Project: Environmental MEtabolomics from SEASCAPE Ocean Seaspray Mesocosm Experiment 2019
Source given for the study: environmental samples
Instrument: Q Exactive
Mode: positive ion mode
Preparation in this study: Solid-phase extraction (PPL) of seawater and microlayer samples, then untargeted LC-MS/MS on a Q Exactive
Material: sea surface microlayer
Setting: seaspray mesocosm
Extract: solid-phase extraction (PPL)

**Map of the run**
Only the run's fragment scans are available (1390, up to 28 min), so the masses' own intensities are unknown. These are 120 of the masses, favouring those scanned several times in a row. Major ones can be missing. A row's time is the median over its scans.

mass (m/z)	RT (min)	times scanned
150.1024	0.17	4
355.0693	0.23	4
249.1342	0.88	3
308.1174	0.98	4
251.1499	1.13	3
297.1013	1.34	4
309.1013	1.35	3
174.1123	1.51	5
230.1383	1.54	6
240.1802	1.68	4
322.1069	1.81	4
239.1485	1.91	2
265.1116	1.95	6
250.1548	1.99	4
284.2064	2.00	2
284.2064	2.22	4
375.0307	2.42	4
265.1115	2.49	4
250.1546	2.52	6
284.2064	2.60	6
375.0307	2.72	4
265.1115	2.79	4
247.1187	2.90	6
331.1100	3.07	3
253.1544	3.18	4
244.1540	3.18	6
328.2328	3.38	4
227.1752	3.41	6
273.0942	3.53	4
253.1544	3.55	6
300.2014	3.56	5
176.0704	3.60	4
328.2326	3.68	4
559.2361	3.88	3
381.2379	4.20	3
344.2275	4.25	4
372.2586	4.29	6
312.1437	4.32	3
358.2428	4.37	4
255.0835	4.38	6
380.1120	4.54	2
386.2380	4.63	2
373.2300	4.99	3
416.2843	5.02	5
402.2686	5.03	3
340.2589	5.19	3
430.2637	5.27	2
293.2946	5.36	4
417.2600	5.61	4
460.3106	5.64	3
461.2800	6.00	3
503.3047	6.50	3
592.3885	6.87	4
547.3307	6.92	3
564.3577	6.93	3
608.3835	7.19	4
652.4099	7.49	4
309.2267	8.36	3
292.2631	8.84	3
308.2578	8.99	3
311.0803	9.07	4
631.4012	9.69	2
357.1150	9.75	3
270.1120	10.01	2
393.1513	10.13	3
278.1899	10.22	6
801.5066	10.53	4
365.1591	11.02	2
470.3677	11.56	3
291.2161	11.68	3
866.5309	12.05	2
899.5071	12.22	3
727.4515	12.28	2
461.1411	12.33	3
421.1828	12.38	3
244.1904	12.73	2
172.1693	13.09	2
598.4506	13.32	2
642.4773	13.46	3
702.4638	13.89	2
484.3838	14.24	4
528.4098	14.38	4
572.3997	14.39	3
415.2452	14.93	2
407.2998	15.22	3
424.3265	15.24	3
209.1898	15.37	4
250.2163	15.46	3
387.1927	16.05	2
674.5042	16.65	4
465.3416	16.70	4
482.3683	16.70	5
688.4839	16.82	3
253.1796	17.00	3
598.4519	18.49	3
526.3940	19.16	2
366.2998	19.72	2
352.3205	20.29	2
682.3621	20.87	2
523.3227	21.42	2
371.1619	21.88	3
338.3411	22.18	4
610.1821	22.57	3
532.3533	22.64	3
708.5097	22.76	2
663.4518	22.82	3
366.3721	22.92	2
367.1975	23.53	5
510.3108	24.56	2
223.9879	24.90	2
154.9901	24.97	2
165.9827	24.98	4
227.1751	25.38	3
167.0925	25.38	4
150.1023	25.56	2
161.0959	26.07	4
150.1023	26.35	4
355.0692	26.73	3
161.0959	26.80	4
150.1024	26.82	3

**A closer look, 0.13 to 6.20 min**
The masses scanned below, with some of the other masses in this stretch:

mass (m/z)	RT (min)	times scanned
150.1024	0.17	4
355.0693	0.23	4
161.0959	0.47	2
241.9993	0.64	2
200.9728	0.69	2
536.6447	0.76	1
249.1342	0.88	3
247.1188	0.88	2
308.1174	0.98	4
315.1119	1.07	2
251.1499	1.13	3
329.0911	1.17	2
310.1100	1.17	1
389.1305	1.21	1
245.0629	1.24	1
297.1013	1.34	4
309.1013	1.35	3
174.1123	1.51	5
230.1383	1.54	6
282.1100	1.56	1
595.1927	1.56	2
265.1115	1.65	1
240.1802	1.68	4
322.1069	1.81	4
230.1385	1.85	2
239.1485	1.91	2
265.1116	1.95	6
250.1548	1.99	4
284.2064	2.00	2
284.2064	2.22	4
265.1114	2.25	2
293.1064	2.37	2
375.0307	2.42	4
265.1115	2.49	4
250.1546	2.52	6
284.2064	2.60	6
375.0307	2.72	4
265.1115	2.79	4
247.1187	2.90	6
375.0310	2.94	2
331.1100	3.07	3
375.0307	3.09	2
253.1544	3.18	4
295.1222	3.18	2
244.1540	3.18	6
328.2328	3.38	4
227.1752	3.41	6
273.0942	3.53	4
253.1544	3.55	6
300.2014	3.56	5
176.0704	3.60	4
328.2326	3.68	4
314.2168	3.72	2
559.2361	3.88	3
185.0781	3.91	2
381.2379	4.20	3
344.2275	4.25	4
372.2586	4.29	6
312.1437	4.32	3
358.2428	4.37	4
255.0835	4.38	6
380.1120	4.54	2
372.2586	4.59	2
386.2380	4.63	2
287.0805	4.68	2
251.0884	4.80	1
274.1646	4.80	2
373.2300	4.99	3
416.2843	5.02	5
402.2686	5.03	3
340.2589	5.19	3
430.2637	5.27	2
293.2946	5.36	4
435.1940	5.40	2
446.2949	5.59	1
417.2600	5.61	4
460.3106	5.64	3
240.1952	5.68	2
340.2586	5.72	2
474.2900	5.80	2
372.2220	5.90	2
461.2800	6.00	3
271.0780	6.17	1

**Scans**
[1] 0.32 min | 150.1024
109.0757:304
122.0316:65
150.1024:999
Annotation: Composition C8H12N3+; not identified further. This scan alone may not settle the call. (p = 0.97).
Peak assignments: 109.0757 C6H9N2+; 150.1024 C8H12N3+ (precursor)

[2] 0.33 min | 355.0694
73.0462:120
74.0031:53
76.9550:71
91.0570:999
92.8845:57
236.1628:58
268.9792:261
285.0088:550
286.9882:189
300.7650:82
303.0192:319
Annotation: Reads as siloxane background ion. (p = 0.95)

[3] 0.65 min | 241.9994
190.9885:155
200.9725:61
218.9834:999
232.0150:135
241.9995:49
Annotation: Reads as inorganic or metal-containing ion. (p = 0.80)

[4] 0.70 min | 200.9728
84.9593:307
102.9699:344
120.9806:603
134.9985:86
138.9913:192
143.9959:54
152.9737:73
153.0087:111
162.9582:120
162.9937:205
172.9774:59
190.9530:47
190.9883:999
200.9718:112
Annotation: Reads as inorganic or metal-containing ion. (p = 0.80)

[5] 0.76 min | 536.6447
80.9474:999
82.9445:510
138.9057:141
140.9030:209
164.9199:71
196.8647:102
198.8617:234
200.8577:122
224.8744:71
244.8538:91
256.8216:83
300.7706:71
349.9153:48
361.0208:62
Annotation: Reads as inorganic or metal-containing ion. (p = 0.80)

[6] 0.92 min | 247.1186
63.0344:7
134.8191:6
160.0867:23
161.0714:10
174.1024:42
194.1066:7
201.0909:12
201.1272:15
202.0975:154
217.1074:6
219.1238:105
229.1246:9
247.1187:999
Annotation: Likely formula C12H14N4O2 ([M+H]+, ion C12H15N4O2+). (p = 0.74).
Peak assignments: 160.0867 C9H10N3+; 161.0714 C9H9N2O+; 174.1024 C10H12N3+; 202.0975 C11H12N3O+; 217.1074 C11H13N4O+; 219.1238 C11H15N4O+; 247.1187 C12H15N4O2+ (precursor)

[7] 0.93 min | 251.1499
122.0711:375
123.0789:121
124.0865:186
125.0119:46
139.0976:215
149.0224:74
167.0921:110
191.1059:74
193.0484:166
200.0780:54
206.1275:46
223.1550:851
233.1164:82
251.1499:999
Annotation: Likely formula C12H18N4O2 ([M+H]+, ion C12H19N4O2+). This scan alone may not settle the call. (p = 0.72).
Ranked candidates for C12H18N4O2 [M+H]+: CC(=CCCO)N(C=O)Cc1cnc(C)nc1N 24%; CCC(=O)C(C)N(C=O)Cc1cnc(C)nc1N (in silico) 5%; other 71%
Peak assignments: 122.0711 C6H8N3+; 123.0789 C6H9N3+•; 124.0865 C6H10N3+; 139.0976 C6H11N4+; 167.0921 C7H11N4O+; 206.1275 C11H16N3O+; 223.1550 C11H19N4O+; 251.1499 C12H19N4O2+ (precursor)

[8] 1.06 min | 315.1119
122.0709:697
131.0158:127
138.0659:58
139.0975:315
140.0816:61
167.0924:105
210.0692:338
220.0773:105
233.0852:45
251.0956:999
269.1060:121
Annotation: Best ion formula, uncertain: C12H19N4O4S+. (p = 0.64).
Ranked candidates for C12H18N4O4S [M+H]+: CC(=C(CCO)S(=O)O)N(C=O)Cc1cnc(C)nc1N 12%; other 88%
Peak assignments: 122.0709 C6H8N3+; 131.0158 C5H7O2S+; 138.0659 C6H8N3O+; 139.0975 C6H11N4+; 140.0816 C6H10N3O+; 167.0924 C7H11N4O+; 210.0692 C9H12N3OS+; 220.0773 C10H12N4S+•; 233.0852 C11H13N4S+; 251.0956 C11H15N4OS+; 269.1060 C11H17N4O2S+

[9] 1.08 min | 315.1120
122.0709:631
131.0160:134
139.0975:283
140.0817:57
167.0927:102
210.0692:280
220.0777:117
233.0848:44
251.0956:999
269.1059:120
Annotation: Best ion formula, uncertain: C12H19N4O4S+. (p = 0.64).
Ranked candidates for C12H18N4O4S [M+H]+: CC(=C(CCO)S(=O)O)N(C=O)Cc1cnc(C)nc1N 12%; other 88%
Peak assignments: 122.0709 C6H8N3+; 131.0160 C5H7O2S+; 139.0975 C6H11N4+; 140.0817 C6H10N3O+; 167.0927 C7H11N4O+; 210.0692 C9H12N3OS+; 220.0777 C10H12N4S+•; 233.0848 C11H13N4S+; 251.0956 C11H15N4OS+; 269.1059 C11H17N4O2S+

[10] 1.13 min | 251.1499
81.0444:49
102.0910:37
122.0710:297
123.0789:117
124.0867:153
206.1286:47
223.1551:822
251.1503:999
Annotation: Likely formula C12H18N4O2 ([M+H]+, ion C12H19N4O2+). (p = 0.78). Class: Diazines.
Ranked candidates for C12H18N4O2 [M+H]+: CC(=CCCO)N(C=O)Cc1cnc(C)nc1N 30%; CCC(=O)C(C)N(C=O)Cc1cnc(C)nc1N (in silico) 6%; other 64%
Peak assignments: 81.0444 C4H5N2+; 102.0910 C5H12NO+; 122.0710 C6H8N3+; 123.0789 C6H9N3+•; 124.0867 C6H10N3+; 206.1286 C11H16N3O+; 223.1551 C11H19N4O+; 251.1503 C12H19N4O2+ (precursor)

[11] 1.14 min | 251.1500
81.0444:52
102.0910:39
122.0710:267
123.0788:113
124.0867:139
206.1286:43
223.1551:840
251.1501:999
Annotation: Likely formula C12H18N4O2 ([M+H]+, ion C12H19N4O2+). (p = 0.78). Class: Diazines.
Ranked candidates for C12H18N4O2 [M+H]+: CC(=CCCO)N(C=O)Cc1cnc(C)nc1N 30%; CCC(=O)C(C)N(C=O)Cc1cnc(C)nc1N (in silico) 6%; other 64%
Peak assignments: 81.0444 C4H5N2+; 102.0910 C5H12NO+; 122.0710 C6H8N3+; 123.0788 C6H9N3+•; 124.0867 C6H10N3+; 206.1286 C11H16N3O+; 223.1551 C11H19N4O+; 251.1501 C12H19N4O2+ (precursor)

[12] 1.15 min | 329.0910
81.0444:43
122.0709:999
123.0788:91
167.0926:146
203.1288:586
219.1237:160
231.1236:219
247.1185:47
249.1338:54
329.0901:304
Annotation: Best ion formula, uncertain: C12H17N4O5S+. (p = 0.61).
Peak assignments: 81.0444 C4H5N2+; 122.0709 C6H8N3+; 167.0926 C7H11N4O+; 203.1288 C11H15N4+; 219.1237 C11H15N4O+; 231.1236 C12H15N4O+; 247.1185 C12H15N4O2+; 249.1338 C12H17N4O2+; 329.0901 C12H17N4O5S+ (precursor)

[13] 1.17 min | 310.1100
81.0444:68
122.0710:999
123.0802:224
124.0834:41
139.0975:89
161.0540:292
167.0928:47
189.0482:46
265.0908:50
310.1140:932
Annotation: Low-mass fragments fit 139.0975 C6H11N4+, 123.0802 C8H11O+, 122.0710 C6H8N3+, 81.0444 C4H5N2+.

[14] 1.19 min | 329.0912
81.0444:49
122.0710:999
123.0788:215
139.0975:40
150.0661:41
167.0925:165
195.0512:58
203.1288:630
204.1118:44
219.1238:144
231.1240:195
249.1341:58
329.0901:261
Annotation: Best ion formula, uncertain: C12H17N4O5S+. (p = 0.61).
Peak assignments: 81.0444 C4H5N2+; 122.0710 C6H8N3+; 123.0788 C6H9N3+•; 139.0975 C6H11N4+; 150.0661 C7H8N3O+; 167.0925 C7H11N4O+; 195.0512 C7H7N4O3+; 203.1288 C11H15N4+; 204.1118 C11H14N3O+; 219.1238 C11H15N4O+; 231.1240 C12H15N4O+; 249.1341 C12H17N4O2+; 329.0901 C12H17N4O5S+ (precursor)

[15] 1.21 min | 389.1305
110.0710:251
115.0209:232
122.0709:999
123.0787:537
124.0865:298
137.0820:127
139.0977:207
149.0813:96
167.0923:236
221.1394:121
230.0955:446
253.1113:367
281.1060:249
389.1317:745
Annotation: Best ion formula, uncertain: C17H22N2NaO7+. This ion alone may not settle the call.

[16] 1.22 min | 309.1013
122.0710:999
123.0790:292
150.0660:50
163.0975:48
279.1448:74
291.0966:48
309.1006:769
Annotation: [M+H]+ of C13H16N4O3S; best candidate, uncertain: cycotiamine, CC(=C1CCOC(=O)S1)N(C=O)Cc1cnc(C)nc1N. (p = 0.53).
Ranked candidates for C13H16N4O3S [M+H]+: cycotiamine, CC(=C1CCOC(=O)S1)N(C=O)Cc1cnc(C)nc1N 53%; other 47%
Peak assignments: 122.0710 C6H8N3+; 123.0790 C6H9N3+•; 150.0660 C7H8N3O+; 163.0975 C8H11N4+; 309.1006 C13H17N4O3S+ (precursor)

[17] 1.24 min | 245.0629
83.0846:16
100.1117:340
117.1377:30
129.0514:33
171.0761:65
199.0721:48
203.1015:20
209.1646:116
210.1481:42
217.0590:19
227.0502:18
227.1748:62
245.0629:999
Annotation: Composition C8H14NaO7+; not identified further. This ion alone may not settle the call.

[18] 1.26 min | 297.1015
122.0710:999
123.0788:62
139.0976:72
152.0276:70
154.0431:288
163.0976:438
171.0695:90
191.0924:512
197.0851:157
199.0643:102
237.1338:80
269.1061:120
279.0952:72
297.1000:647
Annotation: Best ion formula, uncertain: C12H17N4O3S+. (p = 0.59).
Peak assignments: 122.0710 C6H8N3+; 139.0976 C6H11N4+; 152.0276 C6H6N3S+; 154.0431 C6H8N3S+; 163.0976 C8H11N4+; 171.0695 C6H11N4S+; 191.0924 C9H11N4O+; 197.0851 C8H13N4S+; 199.0643 C7H11N4OS+; 237.1338 C11H17N4O2+; 269.1061 C11H17N4O2S+; 297.1000 C12H17N4O3S+ (precursor)

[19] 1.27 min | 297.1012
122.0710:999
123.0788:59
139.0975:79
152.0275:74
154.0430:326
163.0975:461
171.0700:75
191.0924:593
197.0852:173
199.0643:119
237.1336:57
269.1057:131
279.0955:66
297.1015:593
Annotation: Best ion formula, uncertain: C12H17N4O3S+. (p = 0.59).
Peak assignments: 122.0710 C6H8N3+; 139.0975 C6H11N4+; 152.0275 C6H6N3S+; 154.0430 C6H8N3S+; 163.0975 C8H11N4+; 171.0700 C6H11N4S+; 191.0924 C9H11N4O+; 197.0852 C8H13N4S+; 199.0643 C7H11N4OS+; 237.1336 C11H17N4O2+; 269.1057 C11H17N4O2S+; 297.1015 C12H17N4O3S+ (precursor)

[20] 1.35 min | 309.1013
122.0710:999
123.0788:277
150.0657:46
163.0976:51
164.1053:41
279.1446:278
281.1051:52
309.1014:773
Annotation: [M+H]+ of C13H16N4O3S; best candidate, uncertain: cycotiamine, CC(=C1CCOC(=O)S1)N(C=O)Cc1cnc(C)nc1N. (p = 0.53).
Ranked candidates for C13H16N4O3S [M+H]+: cycotiamine, CC(=C1CCOC(=O)S1)N(C=O)Cc1cnc(C)nc1N 53%; other 47%
Peak assignments: 122.0710 C6H8N3+; 123.0788 C6H9N3+•; 150.0657 C7H8N3O+; 163.0976 C8H11N4+; 281.1051 C12H17N4O2S+; 309.1014 C13H17N4O3S+ (precursor)

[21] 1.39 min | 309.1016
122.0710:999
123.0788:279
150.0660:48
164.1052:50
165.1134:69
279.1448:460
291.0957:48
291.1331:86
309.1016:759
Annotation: [M+H]+ of C13H16N4O3S; best candidate, uncertain: cycotiamine, CC(=C1CCOC(=O)S1)N(C=O)Cc1cnc(C)nc1N. (p = 0.53).
Ranked candidates for C13H16N4O3S [M+H]+: cycotiamine, CC(=C1CCOC(=O)S1)N(C=O)Cc1cnc(C)nc1N 53%; other 47%
Peak assignments: 122.0710 C6H8N3+; 123.0788 C6H9N3+•; 150.0660 C7H8N3O+; 165.1134 C8H13N4+; 309.1016 C13H17N4O3S+ (precursor)

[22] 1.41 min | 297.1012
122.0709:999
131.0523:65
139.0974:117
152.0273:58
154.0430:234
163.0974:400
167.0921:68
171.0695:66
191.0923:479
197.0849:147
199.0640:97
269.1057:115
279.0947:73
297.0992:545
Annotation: Likely formula C12H16N4O3S ([M+H]+, ion C12H17N4O3S+). (p = 0.73).
Peak assignments: 122.0709 C6H8N3+; 131.0523 C6H11OS+; 139.0974 C6H11N4+; 152.0273 C6H6N3S+; 154.0430 C6H8N3S+; 163.0974 C8H11N4+; 167.0921 C7H11N4O+; 171.0695 C6H11N4S+; 191.0923 C9H11N4O+; 197.0849 C8H13N4S+; 199.0640 C7H11N4OS+; 269.1057 C11H17N4O2S+; 297.0992 C12H17N4O3S+ (precursor)

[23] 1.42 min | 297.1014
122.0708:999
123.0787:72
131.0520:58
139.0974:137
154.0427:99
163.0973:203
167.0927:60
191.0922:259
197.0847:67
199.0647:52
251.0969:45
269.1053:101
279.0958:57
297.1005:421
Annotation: Likely formula C12H16N4O3S ([M+H]+, ion C12H17N4O3S+). (p = 0.74).
Peak assignments: 122.0708 C6H8N3+; 131.0520 C6H11OS+; 139.0974 C6H11N4+; 154.0427 C6H8N3S+; 163.0973 C8H11N4+; 167.0927 C7H11N4O+; 191.0922 C9H11N4O+; 197.0847 C8H13N4S+; 199.0647 C7H11N4OS+; 269.1053 C11H17N4O2S+; 297.1005 C12H17N4O3S+ (precursor)

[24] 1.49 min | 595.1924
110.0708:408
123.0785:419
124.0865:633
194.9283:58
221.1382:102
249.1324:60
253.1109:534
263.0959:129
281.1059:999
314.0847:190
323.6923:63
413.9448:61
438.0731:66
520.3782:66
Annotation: Low-mass fragments fit 124.0865 C6H10N3+, 110.0708 C5H8N3+.

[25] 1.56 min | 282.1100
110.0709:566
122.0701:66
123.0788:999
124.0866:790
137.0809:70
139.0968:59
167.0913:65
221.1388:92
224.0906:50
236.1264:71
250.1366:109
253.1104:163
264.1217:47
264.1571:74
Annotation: Best ion formula, uncertain: C12H21KNO4+. This ion alone may not settle the call. Much of the strong signal is not assigned to this ion.

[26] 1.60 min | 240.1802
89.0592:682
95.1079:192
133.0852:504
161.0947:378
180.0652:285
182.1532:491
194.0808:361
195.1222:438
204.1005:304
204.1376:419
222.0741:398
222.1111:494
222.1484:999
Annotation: Composition C10H26NO5+; not identified further. This scan alone may not settle the call.

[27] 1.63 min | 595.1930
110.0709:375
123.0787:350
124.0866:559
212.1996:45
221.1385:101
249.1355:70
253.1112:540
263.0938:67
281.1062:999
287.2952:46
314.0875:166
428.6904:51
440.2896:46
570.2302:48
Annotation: Low-mass fragments fit 124.0866 C6H10N3+, 110.0709 C5H8N3+.

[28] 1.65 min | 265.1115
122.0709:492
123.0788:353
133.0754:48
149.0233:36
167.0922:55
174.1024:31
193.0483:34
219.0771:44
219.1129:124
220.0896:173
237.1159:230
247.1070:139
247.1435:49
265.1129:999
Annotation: Losses from the precursor: CO to 237.1159, CH3NO to 220.0896. Tentative formulas, best first: C12H17N4OS+, score 0.60. Assuming C12H17N4OS+: peaks explained: 237.1159 C11H17N4S+, 220.0896 C11H14N3S+, 174.1024 C10H12N3+, 167.0922 C7H11N4O+, 133.0754 C8H9N2+, 122.0709 C6H8N3+. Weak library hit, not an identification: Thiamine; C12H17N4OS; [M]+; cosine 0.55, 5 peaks.

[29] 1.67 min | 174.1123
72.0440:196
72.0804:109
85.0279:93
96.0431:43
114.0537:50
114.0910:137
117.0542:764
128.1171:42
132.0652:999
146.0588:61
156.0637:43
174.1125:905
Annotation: Likely formula C8H15NO3 ([M+H]+, ion C8H16NO3+). (p = 0.72).
Ranked candidates for C8H15NO3 [M+H]+: methyl 2-propan-2-yl-1,2-oxazolidine-5-carboxylate, COC(=O)C1CCN(C(C)C)O1 17%; other 83%
Peak assignments: 72.0440 C3H6NO+; 72.0804 C4H10N+; 85.0279 C4H5O2+; 114.0537 C5H8NO2+; 114.0910 C6H12NO+; 117.0542 C5H9O3+; 132.0652 C5H10NO3+; 174.1125 C8H16NO3+ (precursor)

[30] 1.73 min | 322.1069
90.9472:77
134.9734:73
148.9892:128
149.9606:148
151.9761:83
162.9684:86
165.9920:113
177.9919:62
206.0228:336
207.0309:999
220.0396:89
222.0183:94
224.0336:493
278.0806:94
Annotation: Reads as iron adduct ion (FeC12H26O6+). (p = 0.96)

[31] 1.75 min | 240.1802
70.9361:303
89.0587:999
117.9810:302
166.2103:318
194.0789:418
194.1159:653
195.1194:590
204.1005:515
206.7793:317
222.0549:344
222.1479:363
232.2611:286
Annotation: Composition C10H26NO5+; not identified further. This scan alone may not settle the call.

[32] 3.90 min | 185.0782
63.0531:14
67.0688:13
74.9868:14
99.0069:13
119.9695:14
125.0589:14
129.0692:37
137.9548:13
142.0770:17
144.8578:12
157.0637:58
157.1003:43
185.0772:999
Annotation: Low-mass fragments fit 99.0069 C4H3O3+.

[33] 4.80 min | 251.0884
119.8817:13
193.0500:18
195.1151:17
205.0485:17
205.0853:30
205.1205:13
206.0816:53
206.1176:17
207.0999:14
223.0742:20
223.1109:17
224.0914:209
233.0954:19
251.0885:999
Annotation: Unassigned.

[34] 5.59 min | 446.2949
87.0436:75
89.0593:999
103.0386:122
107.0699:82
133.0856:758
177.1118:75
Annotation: Likely formula C19H40O10 ([M+NH4]+, ion C19H44NO10+). (p = 0.85). Class: Organooxygen compounds.
Ranked candidates for C19H40O10 [M+NH4]+: nonaethylene glycol monomethyl ether, COCCOCCOCCOCCOCCOCCOCCOCCOCCO 46%; other 54%
Peak assignments: 87.0436 C4H7O2+; 89.0593 C4H9O2+; 103.0386 C4H7O3+; 107.0699 C4H11O3+; 133.0856 C6H13O3+; 177.1118 C8H17O4+

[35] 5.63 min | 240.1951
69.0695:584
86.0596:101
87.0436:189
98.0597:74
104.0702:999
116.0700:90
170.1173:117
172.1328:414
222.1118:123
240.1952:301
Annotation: Likely formula C14H25NO2 ([M+H]+, ion C14H26NO2+). (p = 0.85).
Ranked candidates for C14H25NO2 [M+H]+: CC(C)=CCN(CC=C(C)C)CCCC(=O)O (in silico) 11%; other 89%
Peak assignments: 69.0695 C5H9+; 86.0596 C4H8NO+; 87.0436 C4H7O2+; 98.0597 C5H8NO+; 104.0702 C4H10NO2+; 116.0700 C5H10NO2+; 170.1173 C9H16NO2+; 172.1328 C9H18NO2+; 240.1952 C14H26NO2+ (precursor)

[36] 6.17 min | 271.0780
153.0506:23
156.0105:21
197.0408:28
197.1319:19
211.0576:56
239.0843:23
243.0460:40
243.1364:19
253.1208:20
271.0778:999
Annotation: Best ion formula, uncertain: C10H16NaO7+.

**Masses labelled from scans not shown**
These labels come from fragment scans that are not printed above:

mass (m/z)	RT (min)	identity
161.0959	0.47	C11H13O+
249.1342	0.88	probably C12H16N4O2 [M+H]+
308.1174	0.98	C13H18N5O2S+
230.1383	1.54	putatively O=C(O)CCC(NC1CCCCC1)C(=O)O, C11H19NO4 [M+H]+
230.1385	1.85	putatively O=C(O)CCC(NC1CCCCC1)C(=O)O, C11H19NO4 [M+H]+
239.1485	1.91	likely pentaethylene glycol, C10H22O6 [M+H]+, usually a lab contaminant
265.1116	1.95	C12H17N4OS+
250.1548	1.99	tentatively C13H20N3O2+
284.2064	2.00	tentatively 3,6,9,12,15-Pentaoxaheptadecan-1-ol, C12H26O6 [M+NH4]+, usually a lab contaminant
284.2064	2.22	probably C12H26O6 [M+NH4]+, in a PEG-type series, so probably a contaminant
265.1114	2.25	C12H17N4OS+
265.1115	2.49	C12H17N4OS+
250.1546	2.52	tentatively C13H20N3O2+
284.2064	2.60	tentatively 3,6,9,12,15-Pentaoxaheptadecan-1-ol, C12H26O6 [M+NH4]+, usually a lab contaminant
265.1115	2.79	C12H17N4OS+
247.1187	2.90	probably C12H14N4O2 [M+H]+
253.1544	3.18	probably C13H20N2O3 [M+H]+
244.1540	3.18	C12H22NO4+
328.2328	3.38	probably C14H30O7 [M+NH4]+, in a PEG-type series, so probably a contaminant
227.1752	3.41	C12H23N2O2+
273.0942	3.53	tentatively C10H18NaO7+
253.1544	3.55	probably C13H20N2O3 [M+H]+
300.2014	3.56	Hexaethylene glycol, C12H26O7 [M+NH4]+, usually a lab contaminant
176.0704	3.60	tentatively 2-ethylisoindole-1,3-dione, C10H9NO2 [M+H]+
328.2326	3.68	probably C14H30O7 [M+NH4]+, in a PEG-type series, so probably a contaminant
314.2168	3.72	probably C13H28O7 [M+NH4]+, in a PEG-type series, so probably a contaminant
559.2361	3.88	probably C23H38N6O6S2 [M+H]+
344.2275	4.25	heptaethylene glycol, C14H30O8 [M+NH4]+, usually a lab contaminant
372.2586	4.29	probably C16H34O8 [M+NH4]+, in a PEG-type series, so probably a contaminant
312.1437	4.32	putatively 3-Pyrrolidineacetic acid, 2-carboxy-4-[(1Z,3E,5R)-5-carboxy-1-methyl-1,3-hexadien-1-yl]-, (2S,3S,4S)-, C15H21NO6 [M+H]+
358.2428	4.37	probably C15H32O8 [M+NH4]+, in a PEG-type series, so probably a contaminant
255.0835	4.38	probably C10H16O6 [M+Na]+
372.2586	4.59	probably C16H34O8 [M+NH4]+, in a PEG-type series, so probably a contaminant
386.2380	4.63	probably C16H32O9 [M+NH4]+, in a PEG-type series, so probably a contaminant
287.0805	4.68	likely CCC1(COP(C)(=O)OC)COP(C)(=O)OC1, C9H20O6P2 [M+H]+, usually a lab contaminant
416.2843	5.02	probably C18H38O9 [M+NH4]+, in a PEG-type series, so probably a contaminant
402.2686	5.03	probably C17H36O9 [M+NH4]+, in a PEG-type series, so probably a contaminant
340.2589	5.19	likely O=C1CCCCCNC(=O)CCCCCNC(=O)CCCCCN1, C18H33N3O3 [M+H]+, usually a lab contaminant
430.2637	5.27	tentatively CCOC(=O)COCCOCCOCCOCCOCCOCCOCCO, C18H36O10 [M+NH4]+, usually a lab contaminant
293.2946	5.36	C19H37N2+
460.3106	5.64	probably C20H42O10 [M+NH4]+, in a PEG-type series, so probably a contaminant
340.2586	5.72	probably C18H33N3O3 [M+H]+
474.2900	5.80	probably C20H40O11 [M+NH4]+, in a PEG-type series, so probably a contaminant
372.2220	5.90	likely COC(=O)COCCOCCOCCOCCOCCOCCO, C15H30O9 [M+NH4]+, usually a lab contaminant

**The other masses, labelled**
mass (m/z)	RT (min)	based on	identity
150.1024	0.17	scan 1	probably C8H12N3+
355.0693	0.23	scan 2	probably a siloxane background ion
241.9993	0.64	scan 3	probably an inorganic or metal-containing ion
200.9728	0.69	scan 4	probably an inorganic or metal-containing ion
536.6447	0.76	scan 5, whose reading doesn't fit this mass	not assigned
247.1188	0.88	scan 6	probably C12H14N4O2 [M+H]+
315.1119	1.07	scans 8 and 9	tentatively C12H19N4O4S+
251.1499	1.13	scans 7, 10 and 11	probably C12H18N4O2 [M+H]+
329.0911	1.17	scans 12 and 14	tentatively C12H17N4O5S+
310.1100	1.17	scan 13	not assigned
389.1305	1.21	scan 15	tentatively C17H22N2NaO7+
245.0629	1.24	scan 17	probably C8H14NaO7+
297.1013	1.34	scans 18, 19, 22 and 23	probably C12H16N4O3S [M+H]+
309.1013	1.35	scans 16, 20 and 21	tentatively cycotiamine, C13H16N4O3S [M+H]+
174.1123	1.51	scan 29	probably C8H15NO3 [M+H]+
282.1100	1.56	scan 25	tentatively C12H21KNO4+ (the spectrum may be mixed)
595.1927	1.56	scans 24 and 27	not assigned
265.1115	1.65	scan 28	not assigned
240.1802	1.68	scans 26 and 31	probably C10H26NO5+, in a PEG-type series, so probably a contaminant
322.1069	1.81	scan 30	probably an iron adduct ion
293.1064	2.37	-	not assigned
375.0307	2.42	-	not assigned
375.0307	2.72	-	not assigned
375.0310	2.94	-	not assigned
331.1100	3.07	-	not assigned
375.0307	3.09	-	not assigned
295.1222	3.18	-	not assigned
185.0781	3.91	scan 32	not assigned
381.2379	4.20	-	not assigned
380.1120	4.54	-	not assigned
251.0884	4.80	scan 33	not assigned
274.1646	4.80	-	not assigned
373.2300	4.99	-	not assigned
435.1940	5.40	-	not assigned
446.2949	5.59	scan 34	probably C19H40O10 [M+NH4]+, in a PEG-type series, so probably a contaminant
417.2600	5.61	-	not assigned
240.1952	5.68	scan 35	probably C14H25NO2 [M+H]+
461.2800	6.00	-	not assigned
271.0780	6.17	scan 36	tentatively C10H16NaO7+